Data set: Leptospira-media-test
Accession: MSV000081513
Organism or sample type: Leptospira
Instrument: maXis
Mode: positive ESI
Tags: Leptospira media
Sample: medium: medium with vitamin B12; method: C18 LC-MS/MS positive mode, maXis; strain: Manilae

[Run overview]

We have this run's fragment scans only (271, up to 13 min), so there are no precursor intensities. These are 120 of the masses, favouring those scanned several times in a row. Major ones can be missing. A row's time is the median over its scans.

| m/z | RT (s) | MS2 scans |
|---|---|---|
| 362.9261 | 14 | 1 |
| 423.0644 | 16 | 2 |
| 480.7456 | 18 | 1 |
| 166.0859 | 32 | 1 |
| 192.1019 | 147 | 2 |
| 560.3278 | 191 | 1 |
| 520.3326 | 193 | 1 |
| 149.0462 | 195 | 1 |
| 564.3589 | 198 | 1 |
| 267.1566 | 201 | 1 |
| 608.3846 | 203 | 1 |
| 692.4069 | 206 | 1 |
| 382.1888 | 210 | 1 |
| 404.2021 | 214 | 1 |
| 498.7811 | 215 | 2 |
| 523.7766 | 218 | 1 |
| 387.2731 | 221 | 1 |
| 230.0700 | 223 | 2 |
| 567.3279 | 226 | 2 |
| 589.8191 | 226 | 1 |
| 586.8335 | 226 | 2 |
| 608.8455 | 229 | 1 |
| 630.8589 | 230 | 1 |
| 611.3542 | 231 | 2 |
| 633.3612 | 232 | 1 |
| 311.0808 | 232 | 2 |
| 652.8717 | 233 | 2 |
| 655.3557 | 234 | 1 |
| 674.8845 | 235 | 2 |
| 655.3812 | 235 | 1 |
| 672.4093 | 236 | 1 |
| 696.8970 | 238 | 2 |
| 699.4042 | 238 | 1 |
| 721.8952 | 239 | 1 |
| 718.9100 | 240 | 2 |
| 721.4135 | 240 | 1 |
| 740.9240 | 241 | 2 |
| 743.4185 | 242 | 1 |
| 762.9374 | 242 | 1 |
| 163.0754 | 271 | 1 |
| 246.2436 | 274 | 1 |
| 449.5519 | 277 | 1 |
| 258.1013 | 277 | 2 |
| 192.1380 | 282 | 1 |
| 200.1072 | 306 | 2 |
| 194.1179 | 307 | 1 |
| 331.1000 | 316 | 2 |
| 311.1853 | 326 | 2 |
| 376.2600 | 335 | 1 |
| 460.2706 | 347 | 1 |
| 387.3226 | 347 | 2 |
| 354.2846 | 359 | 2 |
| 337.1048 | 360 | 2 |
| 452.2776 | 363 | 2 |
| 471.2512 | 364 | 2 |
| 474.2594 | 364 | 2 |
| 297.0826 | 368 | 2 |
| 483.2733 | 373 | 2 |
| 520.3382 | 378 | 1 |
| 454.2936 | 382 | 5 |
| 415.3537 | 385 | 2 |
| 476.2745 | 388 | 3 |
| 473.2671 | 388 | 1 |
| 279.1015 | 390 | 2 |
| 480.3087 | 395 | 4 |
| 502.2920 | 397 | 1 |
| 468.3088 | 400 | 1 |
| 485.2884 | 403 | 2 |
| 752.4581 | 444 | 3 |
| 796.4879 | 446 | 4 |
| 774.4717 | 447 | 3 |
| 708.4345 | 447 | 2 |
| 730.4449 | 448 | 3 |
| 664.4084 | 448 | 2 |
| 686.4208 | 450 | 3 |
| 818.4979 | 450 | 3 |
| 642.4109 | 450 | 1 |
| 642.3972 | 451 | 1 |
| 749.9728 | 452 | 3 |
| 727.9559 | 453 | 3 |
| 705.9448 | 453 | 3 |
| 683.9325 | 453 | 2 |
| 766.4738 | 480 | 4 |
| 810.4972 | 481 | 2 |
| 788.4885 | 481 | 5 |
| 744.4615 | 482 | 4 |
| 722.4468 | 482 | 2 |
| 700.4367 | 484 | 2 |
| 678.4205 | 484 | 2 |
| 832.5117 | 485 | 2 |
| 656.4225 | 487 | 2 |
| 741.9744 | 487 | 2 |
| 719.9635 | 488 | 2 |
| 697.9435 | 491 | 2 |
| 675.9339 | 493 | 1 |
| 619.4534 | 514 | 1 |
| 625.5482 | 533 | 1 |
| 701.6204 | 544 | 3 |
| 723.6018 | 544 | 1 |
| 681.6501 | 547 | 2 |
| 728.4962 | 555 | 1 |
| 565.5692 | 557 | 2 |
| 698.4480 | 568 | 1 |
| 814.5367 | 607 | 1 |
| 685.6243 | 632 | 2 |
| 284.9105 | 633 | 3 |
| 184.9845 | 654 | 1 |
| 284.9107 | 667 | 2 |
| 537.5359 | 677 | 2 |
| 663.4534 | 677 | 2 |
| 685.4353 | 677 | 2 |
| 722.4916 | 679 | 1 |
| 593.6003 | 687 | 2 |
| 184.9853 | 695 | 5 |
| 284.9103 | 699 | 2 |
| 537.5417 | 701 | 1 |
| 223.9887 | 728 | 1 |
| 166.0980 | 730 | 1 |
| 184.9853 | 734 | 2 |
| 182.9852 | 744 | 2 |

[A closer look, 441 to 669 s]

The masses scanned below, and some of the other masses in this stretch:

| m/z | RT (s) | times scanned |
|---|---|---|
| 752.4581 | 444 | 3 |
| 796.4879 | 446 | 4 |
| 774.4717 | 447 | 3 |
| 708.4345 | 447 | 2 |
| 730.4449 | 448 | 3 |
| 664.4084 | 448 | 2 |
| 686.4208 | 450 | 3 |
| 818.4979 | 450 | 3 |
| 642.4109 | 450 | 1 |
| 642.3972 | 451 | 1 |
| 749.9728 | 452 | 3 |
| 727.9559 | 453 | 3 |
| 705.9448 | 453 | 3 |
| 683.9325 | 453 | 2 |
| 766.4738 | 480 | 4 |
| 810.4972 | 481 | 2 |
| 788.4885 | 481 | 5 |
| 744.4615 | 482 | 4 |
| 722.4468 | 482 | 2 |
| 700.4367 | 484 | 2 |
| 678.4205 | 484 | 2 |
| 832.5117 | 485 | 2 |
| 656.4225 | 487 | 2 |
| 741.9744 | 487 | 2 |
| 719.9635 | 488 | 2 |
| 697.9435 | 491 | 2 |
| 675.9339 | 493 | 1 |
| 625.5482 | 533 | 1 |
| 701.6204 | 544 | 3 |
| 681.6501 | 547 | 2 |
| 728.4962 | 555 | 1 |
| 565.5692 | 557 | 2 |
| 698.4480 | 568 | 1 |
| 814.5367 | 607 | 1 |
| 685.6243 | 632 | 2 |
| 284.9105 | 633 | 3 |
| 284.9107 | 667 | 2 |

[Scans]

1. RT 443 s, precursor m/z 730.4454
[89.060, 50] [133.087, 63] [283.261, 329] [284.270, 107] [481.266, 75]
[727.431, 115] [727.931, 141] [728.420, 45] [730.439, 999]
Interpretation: Small ions: 133.087 C6H13O3+, 89.060 C4H9O2+. Often a marker: 133.087 (polyethylene glycol unit), 89.060 (polyethylene glycol unit); isomers are possible. No confident formula. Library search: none.

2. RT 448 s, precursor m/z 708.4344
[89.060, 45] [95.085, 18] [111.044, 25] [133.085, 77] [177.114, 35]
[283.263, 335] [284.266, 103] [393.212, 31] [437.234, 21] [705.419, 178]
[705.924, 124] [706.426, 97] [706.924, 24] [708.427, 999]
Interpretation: Small ions: 95.085 C7H11+, 89.060 C4H9O2+. No confident formula. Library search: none.

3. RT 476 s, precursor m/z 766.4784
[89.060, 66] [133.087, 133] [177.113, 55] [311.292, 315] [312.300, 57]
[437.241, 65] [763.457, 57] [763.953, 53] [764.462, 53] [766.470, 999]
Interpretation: Small ions: 133.087 C6H13O3+, 89.060 C4H9O2+. Often a marker: 133.087 (polyethylene glycol unit), 89.060 (polyethylene glycol unit); isomers are possible. No confident formula. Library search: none.

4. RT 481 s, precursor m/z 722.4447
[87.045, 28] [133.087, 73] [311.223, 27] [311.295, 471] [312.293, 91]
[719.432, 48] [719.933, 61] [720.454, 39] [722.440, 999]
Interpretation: Small ions: 133.087 C6H13O3+, 87.045 C4H7O2+. Often a marker: 133.087 (polyethylene glycol unit); isomers are possible. No confident formula. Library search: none.

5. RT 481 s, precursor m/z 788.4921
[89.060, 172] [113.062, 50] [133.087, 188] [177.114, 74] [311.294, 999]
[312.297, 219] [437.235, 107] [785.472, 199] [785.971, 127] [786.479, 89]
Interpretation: Small ions: 133.087 C6H13O3+, 89.060 C4H9O2+. Often a marker: 133.087 (polyethylene glycol unit), 89.060 (polyethylene glycol unit); isomers are possible. No confident formula. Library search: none.

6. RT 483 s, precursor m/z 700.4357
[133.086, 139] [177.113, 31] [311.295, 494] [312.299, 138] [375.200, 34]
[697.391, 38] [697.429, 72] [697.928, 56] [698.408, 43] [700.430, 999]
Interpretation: No confident formula. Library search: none.

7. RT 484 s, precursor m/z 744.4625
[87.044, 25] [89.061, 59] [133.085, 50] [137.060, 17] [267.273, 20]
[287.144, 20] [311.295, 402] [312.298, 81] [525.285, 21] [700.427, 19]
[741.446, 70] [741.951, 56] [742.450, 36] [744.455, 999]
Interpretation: Small ions: 89.061 C4H9O2+, 87.044 C4H7O2+. No confident formula. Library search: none.

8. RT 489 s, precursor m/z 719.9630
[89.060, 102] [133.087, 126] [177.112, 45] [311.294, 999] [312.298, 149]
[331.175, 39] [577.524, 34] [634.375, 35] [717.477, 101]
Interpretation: Small ions: 133.087 C6H13O3+, 89.060 C4H9O2+. No confident formula. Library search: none.

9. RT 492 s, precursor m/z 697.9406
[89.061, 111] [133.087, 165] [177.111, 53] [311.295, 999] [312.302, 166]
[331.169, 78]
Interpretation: Small ions: 133.087 C6H13O3+, 89.061 C4H9O2+. Often a marker: 133.087 (polyethylene glycol unit); isomers are possible. No confident formula. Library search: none.

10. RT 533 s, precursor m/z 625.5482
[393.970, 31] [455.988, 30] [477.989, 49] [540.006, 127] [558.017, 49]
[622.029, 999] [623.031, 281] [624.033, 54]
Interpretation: Ion formula C37H73N2O5+; adduct and structure open. Much of the strong signal is not assigned to this ion.

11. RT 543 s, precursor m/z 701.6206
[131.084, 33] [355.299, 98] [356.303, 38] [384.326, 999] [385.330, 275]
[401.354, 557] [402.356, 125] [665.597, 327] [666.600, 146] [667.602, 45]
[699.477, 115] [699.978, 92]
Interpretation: Ion formula probably C44H81N2O4+. (p = 0.67). Class: Fatty Acyls.
Possible structures for C44H80N2O4 [M+H]+ (probability):
- CCCCCCC(O)CCCCCCCCCCC(=O)NCc1cccc(CNC(=O)CCCCCCCCCCC(O)CCCCCC)c1 0.28
- CCCCCCC(O)CCCCCCCCCCC(=O)NCc1ccc(CNC(=O)CCCCCCCCCCC(O)CCCCCC)cc1 0.17
- CCCCCCCC(O)CCCCCCCCCC(=O)NCc1cccc(CNC(=O)CCCCCCCCCC(O)CCCCCCC)c1 0.03
- other 0.52
Fragment ions:
- 355.299 C25H39O+
- 384.326 C26H42NO+
- 401.354 C26H45N2O+
- 665.597 C44H77N2O2+

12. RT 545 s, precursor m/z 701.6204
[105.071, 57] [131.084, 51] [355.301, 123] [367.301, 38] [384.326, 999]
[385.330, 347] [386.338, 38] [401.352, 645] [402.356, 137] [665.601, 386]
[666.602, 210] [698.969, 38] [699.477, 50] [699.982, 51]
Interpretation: Ion formula probably C44H81N2O4+. (p = 0.67). Class: Fatty Acyls.
Possible structures for C44H80N2O4 [M+H]+ (probability):
- CCCCCCC(O)CCCCCCCCCCC(=O)NCc1cccc(CNC(=O)CCCCCCCCCCC(O)CCCCCC)c1 0.28
- CCCCCCC(O)CCCCCCCCCCC(=O)NCc1ccc(CNC(=O)CCCCCCCCCCC(O)CCCCCC)cc1 0.17
- CCCCCCCC(O)CCCCCCCCCC(=O)NCc1cccc(CNC(=O)CCCCCCCCCC(O)CCCCCCC)c1 0.03
- other 0.52
Fragment ions:
- 105.071 C8H9+
- 355.301 C25H39O+
- 384.326 C26H42NO+
- 401.352 C26H45N2O+
- 665.601 C44H77N2O2+

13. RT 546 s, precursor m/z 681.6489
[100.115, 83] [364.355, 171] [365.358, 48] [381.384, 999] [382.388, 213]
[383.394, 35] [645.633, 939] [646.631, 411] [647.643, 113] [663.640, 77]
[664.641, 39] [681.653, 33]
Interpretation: Tentatively CCCCCCC(O)CCCCCCCCCCC(=O)NCCCCCCNC(=O)CCCCCCCCCCC(O)CCCCCC or a related isomer (C42H84N2O4, [M+H]+). (p = 0.51). Class: Fatty Acyls.
Fragment ions:
- 381.384 C24H49N2O+
- 645.633 C42H81N2O2+
- 663.640 C42H83N2O3+
- 681.653 C42H85N2O4+ precursor

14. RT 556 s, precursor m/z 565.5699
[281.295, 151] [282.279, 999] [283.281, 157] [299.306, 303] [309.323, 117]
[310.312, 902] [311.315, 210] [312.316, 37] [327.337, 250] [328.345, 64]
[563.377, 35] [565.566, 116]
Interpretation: Likely N-[2-(hexadecanoylamino)ethyl]octadecanamide, CCCCCCCCCCCCCCCCCC(=O)NCCNC(=O)CCCCCCCCCCCCCCC or a close isomer (C36H72N2O2, [M+H]+). (p = 0.73). Class: Fatty Acyls.
Fragment ions:
- 281.295 C18H37N2+
- 282.279 C18H36NO+
- 299.306 C18H39N2O+
- 310.312 C20H40NO+
- 327.337 C20H43N2O+
- 565.566 C36H73N2O2+ precursor

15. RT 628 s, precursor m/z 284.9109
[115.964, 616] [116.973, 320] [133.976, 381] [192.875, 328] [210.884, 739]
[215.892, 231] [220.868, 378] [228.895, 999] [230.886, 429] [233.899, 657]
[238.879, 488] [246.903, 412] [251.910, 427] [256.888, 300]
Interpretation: Reads as inorganic or metal-containing ion. (p = 0.80)

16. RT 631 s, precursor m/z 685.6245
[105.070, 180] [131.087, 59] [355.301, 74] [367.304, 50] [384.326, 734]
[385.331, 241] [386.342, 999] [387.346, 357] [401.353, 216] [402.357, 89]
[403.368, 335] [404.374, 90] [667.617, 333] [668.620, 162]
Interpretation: Ion formula probably C44H81N2O3+. (p = 0.59).
Possible structures for C44H80N2O3 [M+H]+ (probability):
- CCCCCCCCCCCCCCCCCC(=O)NCc1cccc(CNC(=O)CCCCCCCCCCC(O)CCCCCC)c1 0.26
- other 0.74
Fragment ions:
- 105.070 C8H9+
- 131.087 C10H11+
- 355.301 C25H39O+
- 384.326 C26H42NO+
- 386.342 C26H44NO+
- 401.353 C26H45N2O+
- 403.368 C26H47N2O+
- 667.617 C44H79N2O2+

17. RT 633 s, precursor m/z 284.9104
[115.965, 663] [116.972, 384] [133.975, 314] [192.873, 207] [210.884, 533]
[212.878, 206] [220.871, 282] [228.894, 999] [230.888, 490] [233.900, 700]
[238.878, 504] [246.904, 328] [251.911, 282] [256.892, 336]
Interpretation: Reads as inorganic or metal-containing ion. (p = 0.80)

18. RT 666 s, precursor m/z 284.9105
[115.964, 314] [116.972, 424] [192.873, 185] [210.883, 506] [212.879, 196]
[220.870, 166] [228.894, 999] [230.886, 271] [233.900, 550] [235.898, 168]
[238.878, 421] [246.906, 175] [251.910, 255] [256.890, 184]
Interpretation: Reads as inorganic or metal-containing ion. (p = 0.80)

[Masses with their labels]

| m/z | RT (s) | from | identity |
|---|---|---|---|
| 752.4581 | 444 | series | likely an ethoxylated polymer, one of a series with steps of C2H4O |
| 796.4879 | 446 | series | likely an ethoxylated polymer, one of a series with steps of C2H4O |
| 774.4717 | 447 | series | likely an ethoxylated polymer, one of a series with steps of C2H4O |
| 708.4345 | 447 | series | likely an ethoxylated polymer, one of a series with steps of C2H4O |
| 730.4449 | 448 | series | likely an ethoxylated polymer, one of a series with steps of C2H4O |
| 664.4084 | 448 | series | likely an ethoxylated polymer, one of a series with steps of C2H4O |
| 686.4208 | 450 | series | likely an ethoxylated polymer, one of a series with steps of C2H4O |
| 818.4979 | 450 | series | likely an ethoxylated polymer, one of a series with steps of C2H4O |
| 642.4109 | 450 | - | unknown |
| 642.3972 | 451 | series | likely an ethoxylated polymer, one of a series with steps of C2H4O |
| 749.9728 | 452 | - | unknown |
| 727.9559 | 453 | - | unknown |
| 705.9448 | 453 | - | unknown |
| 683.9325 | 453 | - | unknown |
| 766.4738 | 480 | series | likely an ethoxylated polymer, one of a series with steps of C2H4O |
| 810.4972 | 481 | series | likely an ethoxylated polymer, one of a series with steps of C2H4O |
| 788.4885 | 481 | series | likely an ethoxylated polymer, one of a series with steps of C2H4O |
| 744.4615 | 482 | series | likely an ethoxylated polymer, one of a series with steps of C2H4O |
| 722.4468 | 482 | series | likely an ethoxylated polymer, one of a series with steps of C2H4O |
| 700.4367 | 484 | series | likely an ethoxylated polymer, one of a series with steps of C2H4O |
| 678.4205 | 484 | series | likely an ethoxylated polymer, one of a series with steps of C2H4O |
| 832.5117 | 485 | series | likely an ethoxylated polymer, one of a series with steps of C2H4O |
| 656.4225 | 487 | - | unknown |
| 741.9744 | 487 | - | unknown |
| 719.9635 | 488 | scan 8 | unknown |
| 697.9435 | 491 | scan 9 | unknown |
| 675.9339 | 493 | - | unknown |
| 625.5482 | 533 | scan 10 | probably C37H73N2O5+ (the spectrum may be mixed) |
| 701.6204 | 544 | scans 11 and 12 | tentatively C44H81N2O4+ |
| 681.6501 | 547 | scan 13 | tentatively CCCCCCC(O)CCCCCCCCCCC(=O)NCCCCCCNC(=O)CCCCCCCCCCC(O)CCCCCC or an isomer, C42H84N2O4 [M+H]+, usually a lab contaminant |
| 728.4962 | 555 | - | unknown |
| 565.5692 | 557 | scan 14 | likely N-[2-(hexadecanoylamino)ethyl]octadecanamide or an isomer, C36H72N2O2 [M+H]+, usually a lab contaminant |
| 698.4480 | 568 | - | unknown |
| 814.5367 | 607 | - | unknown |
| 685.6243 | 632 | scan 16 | tentatively C44H81N2O3+ |
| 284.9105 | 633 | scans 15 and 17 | probably an inorganic or metal-containing ion |
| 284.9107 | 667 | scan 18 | probably an inorganic or metal-containing ion |